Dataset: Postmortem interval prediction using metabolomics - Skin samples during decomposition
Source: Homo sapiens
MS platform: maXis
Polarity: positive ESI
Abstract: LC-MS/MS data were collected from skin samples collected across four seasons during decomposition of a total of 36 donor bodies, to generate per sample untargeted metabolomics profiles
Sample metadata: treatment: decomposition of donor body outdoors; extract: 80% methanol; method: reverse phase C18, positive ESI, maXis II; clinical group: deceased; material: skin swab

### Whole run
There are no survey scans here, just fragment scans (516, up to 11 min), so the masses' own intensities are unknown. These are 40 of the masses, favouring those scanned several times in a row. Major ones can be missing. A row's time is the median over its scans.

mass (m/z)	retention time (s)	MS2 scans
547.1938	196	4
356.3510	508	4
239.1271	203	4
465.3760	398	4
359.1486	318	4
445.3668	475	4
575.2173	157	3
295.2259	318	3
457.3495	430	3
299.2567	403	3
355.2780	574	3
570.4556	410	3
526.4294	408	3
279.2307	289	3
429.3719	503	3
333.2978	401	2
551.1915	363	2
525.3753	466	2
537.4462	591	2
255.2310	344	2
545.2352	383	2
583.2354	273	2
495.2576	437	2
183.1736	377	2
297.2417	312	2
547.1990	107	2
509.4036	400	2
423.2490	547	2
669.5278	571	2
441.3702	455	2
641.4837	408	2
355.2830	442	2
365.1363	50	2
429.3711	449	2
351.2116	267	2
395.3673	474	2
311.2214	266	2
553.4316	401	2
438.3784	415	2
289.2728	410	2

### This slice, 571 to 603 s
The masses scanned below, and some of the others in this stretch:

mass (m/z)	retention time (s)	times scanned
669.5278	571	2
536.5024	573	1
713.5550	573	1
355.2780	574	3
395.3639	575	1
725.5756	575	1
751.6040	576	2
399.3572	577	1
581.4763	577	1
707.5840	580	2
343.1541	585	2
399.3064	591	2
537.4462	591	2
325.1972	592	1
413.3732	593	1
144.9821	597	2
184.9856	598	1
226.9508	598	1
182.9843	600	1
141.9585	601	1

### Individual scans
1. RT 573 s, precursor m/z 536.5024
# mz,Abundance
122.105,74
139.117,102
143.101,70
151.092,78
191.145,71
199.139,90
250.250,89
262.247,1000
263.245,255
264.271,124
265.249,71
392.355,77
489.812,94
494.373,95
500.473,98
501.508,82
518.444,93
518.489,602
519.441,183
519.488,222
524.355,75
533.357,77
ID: Ion formula probably C34H66NO3+. Some main peaks are unassigned, so the spectrum may be mixed.

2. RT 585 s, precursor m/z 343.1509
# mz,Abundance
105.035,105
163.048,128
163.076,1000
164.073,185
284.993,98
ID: [M+H]+ of C20H22O5, probably Di(propylene glycol) dibenzoate, CC(COCC(C)OC(=O)c1ccccc1)OC(=O)c1ccccc1. This scan alone may not settle the call.
Possible structures for C20H22O5 [M+H]+ (probability):
- Di(propylene glycol) dibenzoate, CC(COCC(C)OC(=O)c1ccccc1)OC(=O)c1ccccc1 (0.77)
- 2-(2-benzoyloxypropoxy)propyl benzoate, CC(COC(=O)c1ccccc1)OCC(C)OC(=O)c1ccccc1 (0.06)
- not listed (0.17)
Annotated peaks:
- 105.035: C7H5O+ benzoyl
- 163.076: C10H11O2+ from *CC(C)OC(=O)c1ccccc1

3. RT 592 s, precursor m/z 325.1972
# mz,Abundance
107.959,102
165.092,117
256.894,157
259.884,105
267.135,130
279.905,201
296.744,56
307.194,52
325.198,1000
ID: Ion formula probably C16H30NaO5+.

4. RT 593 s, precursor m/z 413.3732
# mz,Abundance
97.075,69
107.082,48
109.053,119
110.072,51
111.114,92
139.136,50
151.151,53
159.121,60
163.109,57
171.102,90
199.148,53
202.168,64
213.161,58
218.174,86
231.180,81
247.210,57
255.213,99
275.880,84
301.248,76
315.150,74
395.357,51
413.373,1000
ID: Ion formula probably C29H49O+. This scan alone may not settle the call.

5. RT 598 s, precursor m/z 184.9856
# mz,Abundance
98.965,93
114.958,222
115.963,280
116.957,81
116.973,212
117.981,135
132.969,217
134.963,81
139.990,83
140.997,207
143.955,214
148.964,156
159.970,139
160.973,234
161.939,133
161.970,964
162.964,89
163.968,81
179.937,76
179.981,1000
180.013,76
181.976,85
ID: Reads as inorganic or metal-containing ion. This scan alone may not settle the call.

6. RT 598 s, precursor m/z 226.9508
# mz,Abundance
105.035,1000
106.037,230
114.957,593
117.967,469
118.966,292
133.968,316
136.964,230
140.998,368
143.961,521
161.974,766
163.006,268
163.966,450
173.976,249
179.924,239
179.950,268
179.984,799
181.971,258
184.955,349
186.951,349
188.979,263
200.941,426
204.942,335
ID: Reads as salt cluster ion. This scan alone may not settle the call.

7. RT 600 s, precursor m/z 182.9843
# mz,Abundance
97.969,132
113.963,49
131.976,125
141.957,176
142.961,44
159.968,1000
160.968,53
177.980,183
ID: Reads as inorganic or metal-containing ion.

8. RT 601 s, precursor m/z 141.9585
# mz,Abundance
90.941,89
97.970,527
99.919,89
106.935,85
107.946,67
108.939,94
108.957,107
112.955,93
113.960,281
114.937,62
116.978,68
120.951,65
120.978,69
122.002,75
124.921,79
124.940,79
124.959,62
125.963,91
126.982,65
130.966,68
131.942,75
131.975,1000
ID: Reads as inorganic or metal-containing ion. This scan alone may not settle the call.

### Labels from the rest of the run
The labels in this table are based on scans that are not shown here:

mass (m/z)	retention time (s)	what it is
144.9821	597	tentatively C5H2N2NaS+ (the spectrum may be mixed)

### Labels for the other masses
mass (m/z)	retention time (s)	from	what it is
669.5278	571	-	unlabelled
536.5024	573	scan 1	tentatively C34H66NO3+ (the spectrum may be mixed)
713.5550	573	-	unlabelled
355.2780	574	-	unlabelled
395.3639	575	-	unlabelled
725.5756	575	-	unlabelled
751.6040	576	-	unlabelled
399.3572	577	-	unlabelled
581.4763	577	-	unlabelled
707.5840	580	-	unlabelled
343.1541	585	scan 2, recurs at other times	likely Di(propylene glycol) dibenzoate, C20H22O5 [M+H]+, usually a lab contaminant (perhaps background, or a peak's tail)
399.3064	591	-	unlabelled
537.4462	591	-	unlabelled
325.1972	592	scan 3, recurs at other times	tentatively C16H30NaO5+ (perhaps background, or a peak's tail)
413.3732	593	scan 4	tentatively C29H49O+
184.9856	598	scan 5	probably an inorganic or metal-containing ion
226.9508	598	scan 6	probably a salt cluster ion
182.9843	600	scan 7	probably an inorganic or metal-containing ion
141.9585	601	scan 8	probably an inorganic or metal-containing ion